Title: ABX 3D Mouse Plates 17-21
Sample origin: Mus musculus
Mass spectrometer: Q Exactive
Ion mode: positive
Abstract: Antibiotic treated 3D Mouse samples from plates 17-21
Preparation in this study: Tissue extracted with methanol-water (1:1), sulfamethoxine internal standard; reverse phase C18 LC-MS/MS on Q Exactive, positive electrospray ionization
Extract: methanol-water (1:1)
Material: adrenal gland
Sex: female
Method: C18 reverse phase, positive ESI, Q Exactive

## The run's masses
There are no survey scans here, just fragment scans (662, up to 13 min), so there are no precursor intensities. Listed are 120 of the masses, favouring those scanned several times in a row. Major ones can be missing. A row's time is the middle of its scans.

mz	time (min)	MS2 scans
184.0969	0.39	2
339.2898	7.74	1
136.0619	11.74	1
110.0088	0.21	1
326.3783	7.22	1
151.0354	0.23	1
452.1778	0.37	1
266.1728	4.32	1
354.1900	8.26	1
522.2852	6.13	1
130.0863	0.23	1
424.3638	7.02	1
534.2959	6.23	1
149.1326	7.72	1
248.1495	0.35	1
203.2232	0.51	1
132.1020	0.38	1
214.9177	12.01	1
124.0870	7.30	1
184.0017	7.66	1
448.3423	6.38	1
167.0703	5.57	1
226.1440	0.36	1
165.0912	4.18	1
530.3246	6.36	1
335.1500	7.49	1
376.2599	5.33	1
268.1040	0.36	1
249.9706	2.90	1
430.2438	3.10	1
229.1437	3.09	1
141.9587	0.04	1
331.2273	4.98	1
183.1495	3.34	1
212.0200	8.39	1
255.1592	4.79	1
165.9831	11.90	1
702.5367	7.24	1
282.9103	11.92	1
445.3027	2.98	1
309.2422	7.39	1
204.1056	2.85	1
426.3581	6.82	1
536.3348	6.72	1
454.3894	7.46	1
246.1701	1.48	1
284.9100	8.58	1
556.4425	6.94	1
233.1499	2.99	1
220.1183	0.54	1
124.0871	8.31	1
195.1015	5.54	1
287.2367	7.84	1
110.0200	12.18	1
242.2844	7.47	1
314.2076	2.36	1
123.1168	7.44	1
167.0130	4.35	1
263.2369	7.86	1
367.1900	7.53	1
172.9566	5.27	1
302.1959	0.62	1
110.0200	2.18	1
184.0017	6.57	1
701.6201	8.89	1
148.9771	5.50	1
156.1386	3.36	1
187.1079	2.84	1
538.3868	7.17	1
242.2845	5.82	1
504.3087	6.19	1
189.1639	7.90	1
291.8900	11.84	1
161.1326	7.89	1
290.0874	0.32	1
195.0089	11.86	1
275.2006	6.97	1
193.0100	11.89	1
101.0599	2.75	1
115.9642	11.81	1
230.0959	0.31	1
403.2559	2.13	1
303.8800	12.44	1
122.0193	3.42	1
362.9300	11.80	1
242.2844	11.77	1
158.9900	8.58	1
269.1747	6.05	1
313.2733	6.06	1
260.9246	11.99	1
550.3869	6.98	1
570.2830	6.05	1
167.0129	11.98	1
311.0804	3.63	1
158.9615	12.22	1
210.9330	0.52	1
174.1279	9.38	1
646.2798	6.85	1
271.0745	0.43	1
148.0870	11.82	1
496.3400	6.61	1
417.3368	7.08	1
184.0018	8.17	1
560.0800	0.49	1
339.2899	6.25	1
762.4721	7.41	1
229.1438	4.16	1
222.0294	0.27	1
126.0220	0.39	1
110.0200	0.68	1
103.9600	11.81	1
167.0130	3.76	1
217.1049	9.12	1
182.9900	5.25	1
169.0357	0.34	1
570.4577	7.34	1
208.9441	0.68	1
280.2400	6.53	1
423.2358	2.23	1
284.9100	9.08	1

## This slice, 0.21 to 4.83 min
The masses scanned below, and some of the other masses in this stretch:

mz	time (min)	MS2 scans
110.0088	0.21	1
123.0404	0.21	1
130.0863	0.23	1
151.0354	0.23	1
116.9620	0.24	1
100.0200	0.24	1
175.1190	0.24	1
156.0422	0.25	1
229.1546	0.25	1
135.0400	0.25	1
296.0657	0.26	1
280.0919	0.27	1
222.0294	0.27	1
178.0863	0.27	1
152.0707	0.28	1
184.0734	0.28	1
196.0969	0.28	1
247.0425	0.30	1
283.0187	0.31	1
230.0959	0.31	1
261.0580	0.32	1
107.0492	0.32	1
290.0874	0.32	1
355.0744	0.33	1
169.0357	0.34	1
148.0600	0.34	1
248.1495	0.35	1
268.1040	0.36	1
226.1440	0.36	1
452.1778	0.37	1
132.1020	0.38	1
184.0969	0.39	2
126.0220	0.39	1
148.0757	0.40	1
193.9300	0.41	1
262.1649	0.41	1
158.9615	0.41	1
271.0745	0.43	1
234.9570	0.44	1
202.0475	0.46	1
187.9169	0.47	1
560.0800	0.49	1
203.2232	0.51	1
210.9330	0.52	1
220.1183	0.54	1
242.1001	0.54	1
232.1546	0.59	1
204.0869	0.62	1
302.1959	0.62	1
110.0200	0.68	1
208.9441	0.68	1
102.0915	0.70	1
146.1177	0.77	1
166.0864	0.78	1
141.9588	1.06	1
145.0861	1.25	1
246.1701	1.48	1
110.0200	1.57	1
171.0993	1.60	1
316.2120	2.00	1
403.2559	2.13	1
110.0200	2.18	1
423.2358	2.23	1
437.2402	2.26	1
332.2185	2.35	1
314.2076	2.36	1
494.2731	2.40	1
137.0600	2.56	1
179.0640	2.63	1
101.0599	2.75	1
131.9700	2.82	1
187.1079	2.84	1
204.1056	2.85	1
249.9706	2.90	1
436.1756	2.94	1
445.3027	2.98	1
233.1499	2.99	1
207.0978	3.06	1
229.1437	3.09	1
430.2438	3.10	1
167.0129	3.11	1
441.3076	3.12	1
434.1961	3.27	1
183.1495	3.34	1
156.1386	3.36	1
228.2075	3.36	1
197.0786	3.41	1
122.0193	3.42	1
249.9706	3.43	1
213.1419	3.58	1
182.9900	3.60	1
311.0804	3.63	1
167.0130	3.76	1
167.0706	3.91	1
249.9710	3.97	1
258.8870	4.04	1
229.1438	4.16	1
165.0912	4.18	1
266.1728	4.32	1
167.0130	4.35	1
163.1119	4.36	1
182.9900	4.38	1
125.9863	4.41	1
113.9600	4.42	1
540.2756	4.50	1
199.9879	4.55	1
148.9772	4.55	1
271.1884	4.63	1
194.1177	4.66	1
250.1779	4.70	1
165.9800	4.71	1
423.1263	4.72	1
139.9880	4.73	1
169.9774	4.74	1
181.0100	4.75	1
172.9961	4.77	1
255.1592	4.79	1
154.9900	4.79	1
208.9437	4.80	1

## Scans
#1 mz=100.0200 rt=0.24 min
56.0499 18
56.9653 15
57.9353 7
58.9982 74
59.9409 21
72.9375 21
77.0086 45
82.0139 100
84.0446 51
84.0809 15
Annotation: No annotation.

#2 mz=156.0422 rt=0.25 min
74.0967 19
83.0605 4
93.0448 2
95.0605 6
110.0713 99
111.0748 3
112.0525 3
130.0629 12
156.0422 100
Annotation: Reads as inorganic or metal-containing ion. A better scan would help confirm this.

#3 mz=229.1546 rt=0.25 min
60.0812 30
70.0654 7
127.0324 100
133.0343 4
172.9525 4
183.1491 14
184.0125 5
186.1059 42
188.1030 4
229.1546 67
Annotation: The ion is C11H21N2O3+. A better scan would help confirm this. Much of the strong signal is not assigned to this ion.

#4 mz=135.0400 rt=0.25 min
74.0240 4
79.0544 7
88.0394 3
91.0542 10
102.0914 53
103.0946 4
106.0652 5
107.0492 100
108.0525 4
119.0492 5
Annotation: Small ions: 79.0544 C6H7+.

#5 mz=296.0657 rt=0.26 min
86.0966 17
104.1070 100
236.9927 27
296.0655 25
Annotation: [M+K]+ of C8H20NO6P, probably Glycero-3-phosphocholine, C[N+](C)(C)CCOP(=O)([O-])OCC(O)CO. Class: Glycerophospholipids.
Annotated peaks:
86.0966: C5H12N+
104.1070: C5H14NO+ choline
236.9927: C5H11KO6P+
296.0655: precursor
Candidates for C8H20NO6P [M+K]+, with the chance of each:
87% Glycero-3-phosphocholine, C[N+](C)(C)CCOP(=O)([O-])OCC(O)CO
13% other

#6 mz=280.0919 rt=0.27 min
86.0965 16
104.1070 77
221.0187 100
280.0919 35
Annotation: Appears at about the same time as scan 5, and the two masses fit one molecule, C8H20NO6P, as [M+K]+ there and [M+Na]+ here. Glycero-3-phosphocholine, C[N+](C)(C)CCOP(=O)([O-])OCC(O)CO; C8H20NO6P, [M+Na]+. No standard was run.
Annotated peaks:
86.0965: C5H12N+
104.1070: C5H14NO+ choline
221.0187: C5H11NaO6P+
280.0919: precursor
Candidates for C8H20NO6P [M+Na]+, with the chance of each:
98% Glycero-3-phosphocholine, C[N+](C)(C)CCOP(=O)([O-])OCC(O)CO
2% other

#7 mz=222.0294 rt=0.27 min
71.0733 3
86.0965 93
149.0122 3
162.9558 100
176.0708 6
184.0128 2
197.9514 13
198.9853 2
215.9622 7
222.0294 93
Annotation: Tentatively Phosphocholine, C[N+](C)(C)CCOP(=O)([O-])O (C5H14NO4P, [M+K]+). Class: Organic phosphoric acids and derivatives.
Annotated peaks:
86.0965: C5H12N+
162.9558: C2H5KO4P+
222.0294: precursor
Candidates for C5H14NO4P [M+K]+, with the chance of each:
62% Phosphocholine, C[N+](C)(C)CCOP(=O)([O-])O
38% other

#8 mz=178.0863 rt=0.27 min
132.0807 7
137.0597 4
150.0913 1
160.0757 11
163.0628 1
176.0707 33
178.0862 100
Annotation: The ion is C10H12NO2+.

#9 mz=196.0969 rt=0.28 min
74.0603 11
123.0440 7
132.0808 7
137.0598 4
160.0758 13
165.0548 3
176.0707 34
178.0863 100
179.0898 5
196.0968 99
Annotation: Tentatively N-methyl-4,6,7-trihydroxy-1,2,3,4-tetrahydroisoquinoline, CN1Cc2cc(O)c(O)cc2C(O)C1 (C10H13NO3, [M+H]+).
Annotated peaks:
74.0603: C3H8NO+
123.0440: C7H7O2+
132.0808: C9H10N+
160.0758: C10H10NO+
178.0863: C10H12NO2+
196.0968: precursor
Candidates for C10H13NO3 [M+H]+, with the chance of each:
55% N-methyl-4,6,7-trihydroxy-1,2,3,4-tetrahydroisoquinoline, CN1Cc2cc(O)c(O)cc2C(O)C1
9% 2-methyl-3,4-dihydro-1H-isoquinoline-4,7,8-triol, CN1Cc2c(ccc(O)c2O)C(O)C1
3% CN1Cc2cc(O)c(O)cc2CC1O (in silico)
33% other

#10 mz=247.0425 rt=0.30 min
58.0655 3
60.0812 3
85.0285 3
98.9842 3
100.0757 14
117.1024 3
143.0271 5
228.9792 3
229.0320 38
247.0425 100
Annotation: C7H12NaO8+; most likely C7H12O8 as [M+Na]+. No structure assigned.
Annotated peaks:
85.0285: C4H5O2+
229.0320: C7H10NaO7+
247.0425: precursor
Candidates for C7H12O8 [M+Na]+, with the chance of each:
9% 2,3-dihydroxy-3-(3,4,5-trihydroxyoxolan-2-yl)propanoic acid, O=C(O)C(O)C(O)C1OC(O)C(O)C1O
4% O=C(O)OCC1OC(O)C(O)C(O)C1O
3% 2,3,4,5,6-pentahydroxy-7-oxoheptanoic acid, O=CC(O)C(O)C(O)C(O)C(O)C(=O)O
84% other

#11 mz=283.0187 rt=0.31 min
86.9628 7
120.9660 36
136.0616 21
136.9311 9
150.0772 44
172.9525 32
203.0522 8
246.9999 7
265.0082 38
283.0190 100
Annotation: C6H13NaO9P+; most likely C6H13O9P as [M+Na]+. No structure assigned.

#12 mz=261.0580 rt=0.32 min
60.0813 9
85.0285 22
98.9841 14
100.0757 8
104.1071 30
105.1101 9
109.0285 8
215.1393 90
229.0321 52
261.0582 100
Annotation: C8H14NaO8+; most likely C8H14O8 as [M+Na]+. No structure assigned.

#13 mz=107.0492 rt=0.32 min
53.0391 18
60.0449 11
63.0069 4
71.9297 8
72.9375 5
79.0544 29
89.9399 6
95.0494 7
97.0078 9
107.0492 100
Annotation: The ion is C7H7O+. May be an in-source fragment.
Annotated peaks:
53.0391: C4H5+
79.0544: C6H7+

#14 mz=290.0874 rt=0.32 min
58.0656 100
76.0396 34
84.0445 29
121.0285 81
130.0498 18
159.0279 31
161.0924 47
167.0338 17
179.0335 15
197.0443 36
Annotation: Small ions: 130.0498 C5H8NO3+, 84.0445 C4H6NO+, 76.0396 C2H6NO2+, 58.0656 C3H8N+. Often a marker: 84.0445 (glutamate or glutamine fragment); isomers are possible.

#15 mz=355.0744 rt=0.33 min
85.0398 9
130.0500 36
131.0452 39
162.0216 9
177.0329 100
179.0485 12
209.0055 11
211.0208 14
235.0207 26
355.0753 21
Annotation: Likely Cys-Gly disulfide, NC(CSSCC(N)C(=O)NCC(=O)O)C(=O)NCC(=O)O or a close isomer (C10H18N4O6S2, [M+H]+).
Annotated peaks:
85.0398: C3H5N2O+
130.0500: C5H8NO3+
131.0452: C4H7N2O3+
162.0216: C5H8NO3S+
177.0329: C5H9N2O3S+
179.0485: C5H11N2O3S+
209.0055: C5H9N2O3S2+
211.0208: C5H11N2O3S2+
235.0207: C7H11N2O3S2+
355.0753: precursor

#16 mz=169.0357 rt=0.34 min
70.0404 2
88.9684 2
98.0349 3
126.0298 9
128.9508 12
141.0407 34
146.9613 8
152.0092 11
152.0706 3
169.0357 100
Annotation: [M+H]+ of C5H4N4O3, probably Uric acid, O=c1[nH]c(=O)c2[nH]c(O)nc2[nH]1. Class: Imidazopyrimidines.
Annotated peaks:
98.0349: C3H4N3O+
126.0298: C4H4N3O2+
141.0407: C4H5N4O2+
169.0357: precursor
Candidates for C5H4N4O3 [M+H]+, with the chance of each:
87% Uric acid, O=c1[nH]c(=O)c2[nH]c(O)nc2[nH]1
3% 2,4-dihydro-1H-pyrazolo[4,3-d]pyrimidine-3,5,7-trione, O=c1[nH]c(=O)c2[nH][nH]c(=O)c2[nH]1
10% other

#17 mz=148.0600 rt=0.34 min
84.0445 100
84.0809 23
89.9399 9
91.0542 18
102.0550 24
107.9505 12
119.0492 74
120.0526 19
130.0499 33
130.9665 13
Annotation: glutamic acid, NC(CCC(=O)O)C(=O)O; C5H9NO4, [M+H]+. No standard was run.

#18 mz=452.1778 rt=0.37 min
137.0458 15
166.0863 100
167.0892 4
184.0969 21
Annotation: Small ions: 166.0863 C9H12NO2+, 137.0458 C5H5N4O+. Formula candidates: C19H26N5O8+, score 0.26.

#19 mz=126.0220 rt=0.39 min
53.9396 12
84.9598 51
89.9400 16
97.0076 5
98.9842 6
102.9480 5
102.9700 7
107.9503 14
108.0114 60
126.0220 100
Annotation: Taurine, NCCS(=O)(=O)O; C2H7NO3S, [M+H]+. No standard was run.

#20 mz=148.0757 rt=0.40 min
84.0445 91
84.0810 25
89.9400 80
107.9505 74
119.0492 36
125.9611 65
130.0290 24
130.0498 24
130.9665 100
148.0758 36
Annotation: The ion is C9H10NO+. Much of the strong signal is not assigned to this ion.

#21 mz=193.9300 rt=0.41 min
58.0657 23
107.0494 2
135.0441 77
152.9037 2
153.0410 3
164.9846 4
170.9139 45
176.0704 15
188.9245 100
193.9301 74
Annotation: Reads as inorganic or metal-containing ion. A better scan would help confirm this.

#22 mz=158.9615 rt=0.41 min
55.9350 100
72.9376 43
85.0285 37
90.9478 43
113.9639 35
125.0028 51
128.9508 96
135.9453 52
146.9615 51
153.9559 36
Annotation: Reads as salt cluster ion.

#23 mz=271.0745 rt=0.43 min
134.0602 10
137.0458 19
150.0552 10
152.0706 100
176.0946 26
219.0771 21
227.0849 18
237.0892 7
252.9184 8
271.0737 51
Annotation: Ion formula probably C11H15N2O4S+.
Annotated peaks:
134.0602: C8H8NO+
150.0552: C8H8NO2+
152.0706: C8H10NO2+
176.0946: C10H12N2O+•
219.0771: C11H11N2O3+
227.0849: C10H15N2O2S+
271.0737: precursor
Candidates for C11H14N2O4S [M+H]+, with the chance of each:
38% Cc1ncc(CO)c(C2NC(C(=O)O)CS2)c1O
62% other

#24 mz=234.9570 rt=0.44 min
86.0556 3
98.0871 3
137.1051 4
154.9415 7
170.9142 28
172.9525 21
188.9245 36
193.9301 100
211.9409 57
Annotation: Reads as inorganic or metal-containing ion.

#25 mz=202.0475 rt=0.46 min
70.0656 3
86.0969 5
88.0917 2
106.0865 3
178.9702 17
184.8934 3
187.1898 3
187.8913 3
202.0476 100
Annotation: Ion formula probably C9H9NNaO3+. This ion alone may not settle the call.

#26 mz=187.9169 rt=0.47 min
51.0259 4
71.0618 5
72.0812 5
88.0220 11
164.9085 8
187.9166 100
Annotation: Reads as inorganic or metal-containing ion. A better scan would help confirm this.

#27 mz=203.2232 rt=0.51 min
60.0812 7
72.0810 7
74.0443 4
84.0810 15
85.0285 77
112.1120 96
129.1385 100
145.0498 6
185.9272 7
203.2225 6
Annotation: Spermine, NCCCNCCCCNCCCN; C10H26N4, [M+H]+. No standard was run. Much of the strong signal is not assigned to this ion.

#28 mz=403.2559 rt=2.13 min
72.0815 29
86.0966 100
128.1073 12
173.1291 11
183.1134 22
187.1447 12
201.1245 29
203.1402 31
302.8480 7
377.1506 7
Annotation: C18H35N4O6+; most likely C18H34N4O6 as [M+H]+. No structure assigned.
Annotated peaks:
72.0815: C4H10N+
86.0966: C5H12N+
128.1073: C7H14NO+
173.1291: C8H17N2O2+
183.1134: C9H15N2O2+
187.1447: C9H19N2O2+
201.1245: C9H17N2O3+

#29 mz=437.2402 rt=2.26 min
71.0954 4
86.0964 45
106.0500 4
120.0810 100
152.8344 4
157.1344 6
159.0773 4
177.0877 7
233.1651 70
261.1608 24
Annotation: C21H33N4O6+; most likely C21H32N4O6 as [M+H]+. No structure assigned.
Annotated peaks:
86.0964: C5H12N+
106.0500: C3H8NO3+
120.0810: C8H10N+
157.1344: C8H17N2O+
159.0773: C6H11N2O3+
177.0877: C6H13N2O4+
233.1651: C14H21N2O+
261.1608: C15H21N2O2+
Candidates for C21H32N4O6 [M+H]+, with the chance of each:
13% CC(C)CC(NC(=O)C(N)Cc1ccccc1)C(=O)NC(C)C(=O)NC(CO)C(=O)O (in silico)
4% CCC(C)C(NC(=O)C(N)Cc1ccccc1)C(=O)NC(C)C(=O)NC(CO)C(=O)O (in silico)
83% other

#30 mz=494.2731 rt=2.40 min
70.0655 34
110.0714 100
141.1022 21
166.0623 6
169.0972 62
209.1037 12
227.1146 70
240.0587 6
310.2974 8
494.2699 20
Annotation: C22H36N7O6+; most likely C22H35N7O6 as [M+H]+. No structure assigned. Class: Polypeptides.
Annotated peaks:
70.0655: C4H8N+
110.0714: C5H8N3+
141.1022: C7H13N2O+
169.0972: C8H13N2O2+
209.1037: C9H13N4O2+
227.1146: C9H15N4O3+
494.2699: precursor

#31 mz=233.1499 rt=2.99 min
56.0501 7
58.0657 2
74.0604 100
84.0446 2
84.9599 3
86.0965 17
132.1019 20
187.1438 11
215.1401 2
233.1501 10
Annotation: The ion is C10H21N2O4+. Class: Carboxylic acids and derivatives.
Annotated peaks:
56.0501: C3H6N+
74.0604: C3H8NO+
86.0965: C5H12N+
132.1019: C6H14NO2+
187.1438: C9H19N2O2+
233.1501: precursor

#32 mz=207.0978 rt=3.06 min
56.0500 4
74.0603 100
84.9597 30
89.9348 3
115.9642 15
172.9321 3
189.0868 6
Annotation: C7H15N2O5+; most likely C7H14N2O5 as [M+H]+. No structure assigned.
Annotated peaks:
74.0603: C3H8NO+
189.0868: C7H13N2O4+

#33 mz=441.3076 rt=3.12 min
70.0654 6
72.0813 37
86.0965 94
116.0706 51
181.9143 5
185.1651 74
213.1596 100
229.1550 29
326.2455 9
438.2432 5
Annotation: C22H41N4O5+; most likely C22H40N4O5 as [M+H]+. No structure assigned.
Annotated peaks:
70.0654: C4H8N+
72.0813: C4H10N+
86.0965: C5H12N+
116.0706: C5H10NO2+
185.1651: C10H21N2O+
213.1596: C11H21N2O2+
229.1550: C11H21N2O3+

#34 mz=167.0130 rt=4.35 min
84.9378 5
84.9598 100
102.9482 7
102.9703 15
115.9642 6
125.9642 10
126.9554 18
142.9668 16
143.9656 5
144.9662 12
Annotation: Reads as inorganic or metal-containing ion.

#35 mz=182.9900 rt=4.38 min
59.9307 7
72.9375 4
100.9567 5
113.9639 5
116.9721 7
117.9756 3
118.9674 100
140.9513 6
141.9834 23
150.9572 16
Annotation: Reads as inorganic or metal-containing ion.

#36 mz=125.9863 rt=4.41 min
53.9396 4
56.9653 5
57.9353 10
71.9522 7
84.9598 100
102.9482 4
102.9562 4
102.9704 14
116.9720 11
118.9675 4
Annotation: Reads as inorganic or metal-containing ion.

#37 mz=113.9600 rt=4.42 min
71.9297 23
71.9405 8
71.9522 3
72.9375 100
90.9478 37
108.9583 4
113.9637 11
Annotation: Reads as inorganic or metal-containing ion.

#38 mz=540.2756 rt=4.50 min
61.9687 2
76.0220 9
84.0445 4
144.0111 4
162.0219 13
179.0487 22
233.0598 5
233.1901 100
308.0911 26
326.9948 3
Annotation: Ion formula probably C26H42N3O7S+.
Annotated peaks:
76.0220: C2H6NS+
84.0445: C4H6NO+
162.0219: C5H8NO3S+
233.1901: C16H25O+
308.0911: C10H18N3O6S+

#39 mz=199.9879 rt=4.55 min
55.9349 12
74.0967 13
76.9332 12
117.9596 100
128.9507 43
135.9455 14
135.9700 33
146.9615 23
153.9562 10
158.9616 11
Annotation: Reads as inorganic or metal-containing ion.

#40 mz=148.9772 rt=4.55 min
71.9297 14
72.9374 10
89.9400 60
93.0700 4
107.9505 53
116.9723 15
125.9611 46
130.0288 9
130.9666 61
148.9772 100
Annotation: Reads as inorganic or metal-containing ion.

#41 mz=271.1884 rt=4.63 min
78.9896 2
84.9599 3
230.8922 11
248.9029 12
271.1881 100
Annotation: Reads as inorganic or metal-containing ion. A better scan would help confirm this.

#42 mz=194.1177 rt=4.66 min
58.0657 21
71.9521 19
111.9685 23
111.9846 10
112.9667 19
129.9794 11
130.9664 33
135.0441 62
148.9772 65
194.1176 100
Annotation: The ion is C11H16NO2+.

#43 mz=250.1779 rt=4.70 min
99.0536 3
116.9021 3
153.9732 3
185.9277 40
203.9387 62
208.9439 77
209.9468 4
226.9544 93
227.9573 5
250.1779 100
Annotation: Reads as inorganic or metal-containing ion.

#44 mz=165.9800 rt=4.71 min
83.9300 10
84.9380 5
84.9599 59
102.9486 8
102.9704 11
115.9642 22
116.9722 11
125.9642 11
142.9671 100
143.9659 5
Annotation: Reads as inorganic or metal-containing ion.

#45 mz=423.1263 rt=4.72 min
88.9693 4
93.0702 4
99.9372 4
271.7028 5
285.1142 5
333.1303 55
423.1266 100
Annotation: C18H24NaO10+; most likely C18H24O10 as [M+Na]+. No structure assigned. Class: Carboxylic acids and derivatives.
Annotated peaks:
93.0702: C7H9+
333.1303: C16H22NaO6+
423.1266: precursor
Candidates for C18H24O10 [M+Na]+, with the chance of each:
11% CC(=O)OC(CC(C)OC(=O)C(=O)O)CC(CC1CC=CC(=O)O1)OC(C)=O (in silico)
4% CC(=O)OC(C)CC(CC(CC1CC=CC(=O)O1)OC(C)=O)OC(=O)C(=O)O (in silico)
85% other

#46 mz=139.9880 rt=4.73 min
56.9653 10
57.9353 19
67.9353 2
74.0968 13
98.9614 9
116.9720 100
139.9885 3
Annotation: Reads as inorganic or metal-containing ion.

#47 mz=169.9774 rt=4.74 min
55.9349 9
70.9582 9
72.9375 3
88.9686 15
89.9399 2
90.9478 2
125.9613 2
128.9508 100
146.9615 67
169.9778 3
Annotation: Reads as inorganic or metal-containing ion.

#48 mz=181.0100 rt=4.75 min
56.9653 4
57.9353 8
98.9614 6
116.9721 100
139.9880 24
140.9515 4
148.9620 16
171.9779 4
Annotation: Reads as inorganic or metal-containing ion.

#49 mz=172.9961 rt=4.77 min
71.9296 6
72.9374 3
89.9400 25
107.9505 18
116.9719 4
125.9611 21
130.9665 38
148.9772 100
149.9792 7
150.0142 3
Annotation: Reads as inorganic or metal-containing ion.

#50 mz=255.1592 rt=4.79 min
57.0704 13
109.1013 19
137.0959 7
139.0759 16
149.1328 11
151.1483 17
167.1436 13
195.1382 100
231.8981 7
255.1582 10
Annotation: C14H23O4+; most likely C14H22O4 as [M+H]+. No structure assigned.
Annotated peaks:
57.0704: C4H9+
109.1013: C8H13+
137.0959: C9H13O+
139.0759: C8H11O2+
149.1328: C11H17+
151.1483: C11H19+
167.1436: C11H19O+
195.1382: C12H19O2+
255.1582: precursor

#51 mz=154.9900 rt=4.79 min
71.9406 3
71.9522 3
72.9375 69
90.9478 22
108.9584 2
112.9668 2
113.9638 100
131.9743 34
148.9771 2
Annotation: Reads as inorganic or metal-containing ion.

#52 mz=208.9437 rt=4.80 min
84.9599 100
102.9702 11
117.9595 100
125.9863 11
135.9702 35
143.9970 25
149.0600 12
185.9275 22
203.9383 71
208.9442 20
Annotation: Reads as inorganic or metal-containing ion.

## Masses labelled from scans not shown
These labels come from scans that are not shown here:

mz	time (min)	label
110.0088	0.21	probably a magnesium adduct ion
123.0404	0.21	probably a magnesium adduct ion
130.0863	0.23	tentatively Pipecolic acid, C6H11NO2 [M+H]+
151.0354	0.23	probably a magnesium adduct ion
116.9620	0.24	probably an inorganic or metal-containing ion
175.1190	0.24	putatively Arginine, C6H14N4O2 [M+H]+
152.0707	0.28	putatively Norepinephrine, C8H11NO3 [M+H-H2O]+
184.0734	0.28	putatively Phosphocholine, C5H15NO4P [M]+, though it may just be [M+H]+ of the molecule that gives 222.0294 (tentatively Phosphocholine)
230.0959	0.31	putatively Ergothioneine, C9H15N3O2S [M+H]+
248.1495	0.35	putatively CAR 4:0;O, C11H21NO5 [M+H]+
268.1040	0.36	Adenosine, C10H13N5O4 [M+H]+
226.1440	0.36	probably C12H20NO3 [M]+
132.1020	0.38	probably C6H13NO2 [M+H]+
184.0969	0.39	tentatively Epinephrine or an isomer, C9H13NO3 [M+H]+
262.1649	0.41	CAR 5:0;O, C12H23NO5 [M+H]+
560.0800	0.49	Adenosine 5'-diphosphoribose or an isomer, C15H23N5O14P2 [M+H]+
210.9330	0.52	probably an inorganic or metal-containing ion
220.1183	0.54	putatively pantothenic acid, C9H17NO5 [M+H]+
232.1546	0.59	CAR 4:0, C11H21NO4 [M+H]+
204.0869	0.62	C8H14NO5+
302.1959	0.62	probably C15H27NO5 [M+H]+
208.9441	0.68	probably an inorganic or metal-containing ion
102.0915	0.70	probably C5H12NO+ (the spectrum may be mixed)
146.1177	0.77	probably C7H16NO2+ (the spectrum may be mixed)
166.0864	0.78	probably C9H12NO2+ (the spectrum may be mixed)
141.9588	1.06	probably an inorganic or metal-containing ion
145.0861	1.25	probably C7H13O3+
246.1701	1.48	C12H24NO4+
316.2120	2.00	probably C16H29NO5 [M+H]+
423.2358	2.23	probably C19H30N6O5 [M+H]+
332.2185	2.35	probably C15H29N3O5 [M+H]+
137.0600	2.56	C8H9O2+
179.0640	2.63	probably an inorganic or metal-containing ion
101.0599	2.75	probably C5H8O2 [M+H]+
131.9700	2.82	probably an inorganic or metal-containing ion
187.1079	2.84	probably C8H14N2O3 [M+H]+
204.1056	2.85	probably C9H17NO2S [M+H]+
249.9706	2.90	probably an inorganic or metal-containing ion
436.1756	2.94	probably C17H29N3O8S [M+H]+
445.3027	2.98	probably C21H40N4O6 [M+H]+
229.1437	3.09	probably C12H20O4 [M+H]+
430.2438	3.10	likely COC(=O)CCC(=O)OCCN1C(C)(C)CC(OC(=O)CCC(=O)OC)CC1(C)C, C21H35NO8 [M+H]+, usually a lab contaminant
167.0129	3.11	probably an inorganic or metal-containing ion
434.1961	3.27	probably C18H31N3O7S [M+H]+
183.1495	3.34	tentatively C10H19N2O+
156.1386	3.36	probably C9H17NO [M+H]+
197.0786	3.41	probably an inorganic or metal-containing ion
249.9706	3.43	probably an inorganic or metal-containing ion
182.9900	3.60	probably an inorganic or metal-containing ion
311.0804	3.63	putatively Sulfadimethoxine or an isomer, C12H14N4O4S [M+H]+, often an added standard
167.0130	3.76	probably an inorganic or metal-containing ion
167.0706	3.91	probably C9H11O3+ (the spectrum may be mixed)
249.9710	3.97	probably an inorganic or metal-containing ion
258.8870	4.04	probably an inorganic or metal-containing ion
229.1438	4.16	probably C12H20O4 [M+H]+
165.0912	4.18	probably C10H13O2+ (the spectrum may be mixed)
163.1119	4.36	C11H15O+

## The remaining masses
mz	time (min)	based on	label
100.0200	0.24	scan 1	unknown
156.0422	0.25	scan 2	probably an inorganic or metal-containing ion
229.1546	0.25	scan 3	probably C11H21N2O3+ (the spectrum may be mixed)
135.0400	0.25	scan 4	unknown
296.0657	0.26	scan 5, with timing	probably [M+K]+ of the molecule that gives 280.0919 (Glycero-3-phosphocholine)
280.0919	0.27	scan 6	Glycero-3-phosphocholine, C8H20NO6P [M+Na]+
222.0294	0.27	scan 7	tentatively Phosphocholine, C5H14NO4P [M+K]+
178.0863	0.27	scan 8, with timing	probably [M+H-H2O]+ of the molecule that gives 196.0969 (C10H13NO3)
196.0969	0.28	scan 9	tentatively N-methyl-4,6,7-trihydroxy-1,2,3,4-tetrahydroisoquinoline, C10H13NO3 [M+H]+
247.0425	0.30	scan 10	probably C7H12O8 [M+Na]+
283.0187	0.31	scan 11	probably C6H13O9P [M+Na]+
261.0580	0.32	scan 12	probably C8H14O8 [M+Na]+
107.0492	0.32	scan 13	C7H7O+
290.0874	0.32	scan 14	unknown
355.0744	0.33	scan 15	likely Cys-Gly disulfide or an isomer, C10H18N4O6S2 [M+H]+
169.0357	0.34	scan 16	likely Uric acid, C5H4N4O3 [M+H]+
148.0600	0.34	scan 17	likely glutamic acid, C5H9NO4 [M+H]+
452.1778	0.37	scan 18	unknown
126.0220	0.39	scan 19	likely Taurine, C2H7NO3S [M+H]+
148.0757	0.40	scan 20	probably C9H10NO+ (the spectrum may be mixed)
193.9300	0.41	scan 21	probably an inorganic or metal-containing ion
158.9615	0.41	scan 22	probably a salt cluster ion
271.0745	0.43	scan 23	tentatively C11H15N2O4S+
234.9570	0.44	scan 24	probably an inorganic or metal-containing ion
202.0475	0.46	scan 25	tentatively C9H9NNaO3+
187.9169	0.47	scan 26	probably an inorganic or metal-containing ion
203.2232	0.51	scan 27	likely Spermine, C10H26N4 [M+H]+ (the spectrum may be mixed)
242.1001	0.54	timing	probably [M+Na]+ of the molecule that gives 220.1183 (putatively pantothenic acid)
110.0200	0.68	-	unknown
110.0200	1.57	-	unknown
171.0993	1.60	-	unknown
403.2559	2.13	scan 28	probably C18H34N4O6 [M+H]+
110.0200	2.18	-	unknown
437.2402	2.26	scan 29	probably C21H32N4O6 [M+H]+
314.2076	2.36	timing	probably [M+H-H2O]+ of the molecule that gives 332.2185 (C15H29N3O5)
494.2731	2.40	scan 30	probably C22H35N7O6 [M+H]+
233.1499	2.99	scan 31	C10H21N2O4+
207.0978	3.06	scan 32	probably C7H14N2O5 [M+H]+
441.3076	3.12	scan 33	probably C22H40N4O5 [M+H]+
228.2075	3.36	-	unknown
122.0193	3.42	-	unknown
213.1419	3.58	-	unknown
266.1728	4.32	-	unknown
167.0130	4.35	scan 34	probably an inorganic or metal-containing ion
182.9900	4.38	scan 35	probably an inorganic or metal-containing ion
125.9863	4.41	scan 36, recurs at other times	probably an inorganic or metal-containing ion (perhaps background, or a peak's tail)
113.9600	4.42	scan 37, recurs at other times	probably an inorganic or metal-containing ion (perhaps background, or a peak's tail)
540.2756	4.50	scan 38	tentatively C26H42N3O7S+
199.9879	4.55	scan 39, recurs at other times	probably an inorganic or metal-containing ion (perhaps background, or a peak's tail)
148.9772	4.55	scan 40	probably an inorganic or metal-containing ion
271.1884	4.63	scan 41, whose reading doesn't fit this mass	unknown
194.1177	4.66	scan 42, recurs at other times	probably C11H16NO2+ (perhaps background, or a peak's tail)
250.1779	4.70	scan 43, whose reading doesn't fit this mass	unknown
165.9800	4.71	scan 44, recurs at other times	probably an inorganic or metal-containing ion (perhaps background, or a peak's tail)
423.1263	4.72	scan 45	probably C18H24O10 [M+Na]+
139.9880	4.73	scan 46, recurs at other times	probably an inorganic or metal-containing ion (perhaps background, or a peak's tail)
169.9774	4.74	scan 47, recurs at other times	probably an inorganic or metal-containing ion (perhaps background, or a peak's tail)
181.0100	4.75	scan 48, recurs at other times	probably an inorganic or metal-containing ion (perhaps background, or a peak's tail)
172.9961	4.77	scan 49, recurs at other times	probably an inorganic or metal-containing ion (perhaps background, or a peak's tail)
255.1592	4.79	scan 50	probably C14H22O4 [M+H]+
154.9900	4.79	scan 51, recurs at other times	probably an inorganic or metal-containing ion (perhaps background, or a peak's tail)
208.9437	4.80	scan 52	probably an inorganic or metal-containing ion

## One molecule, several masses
- At 0.27 min, 2 masses probably come from one molecule, Glycero-3-phosphocholine (C8H20NO6P): 280.0919 [M+Na]+ and 296.0657 [M+K]+.
- At 0.28 min, 2 masses probably come from one molecule, tentatively N-methyl-4,6,7-trihydroxy-1,2,3,4-tetrahydroisoquinoline (C10H13NO3): 196.0969 [M+H]+ and 178.0863 [M+H-H2O]+.
- At 0.54 min, 2 masses probably come from one molecule, putatively pantothenic acid (C9H17NO5): 220.1183 [M+H]+ and 242.1001 [M+Na]+.
- At 2.35 min, 2 masses probably come from one molecule, C15H29N3O5: 332.2185 [M+H]+ and 314.2076 [M+H-H2O]+.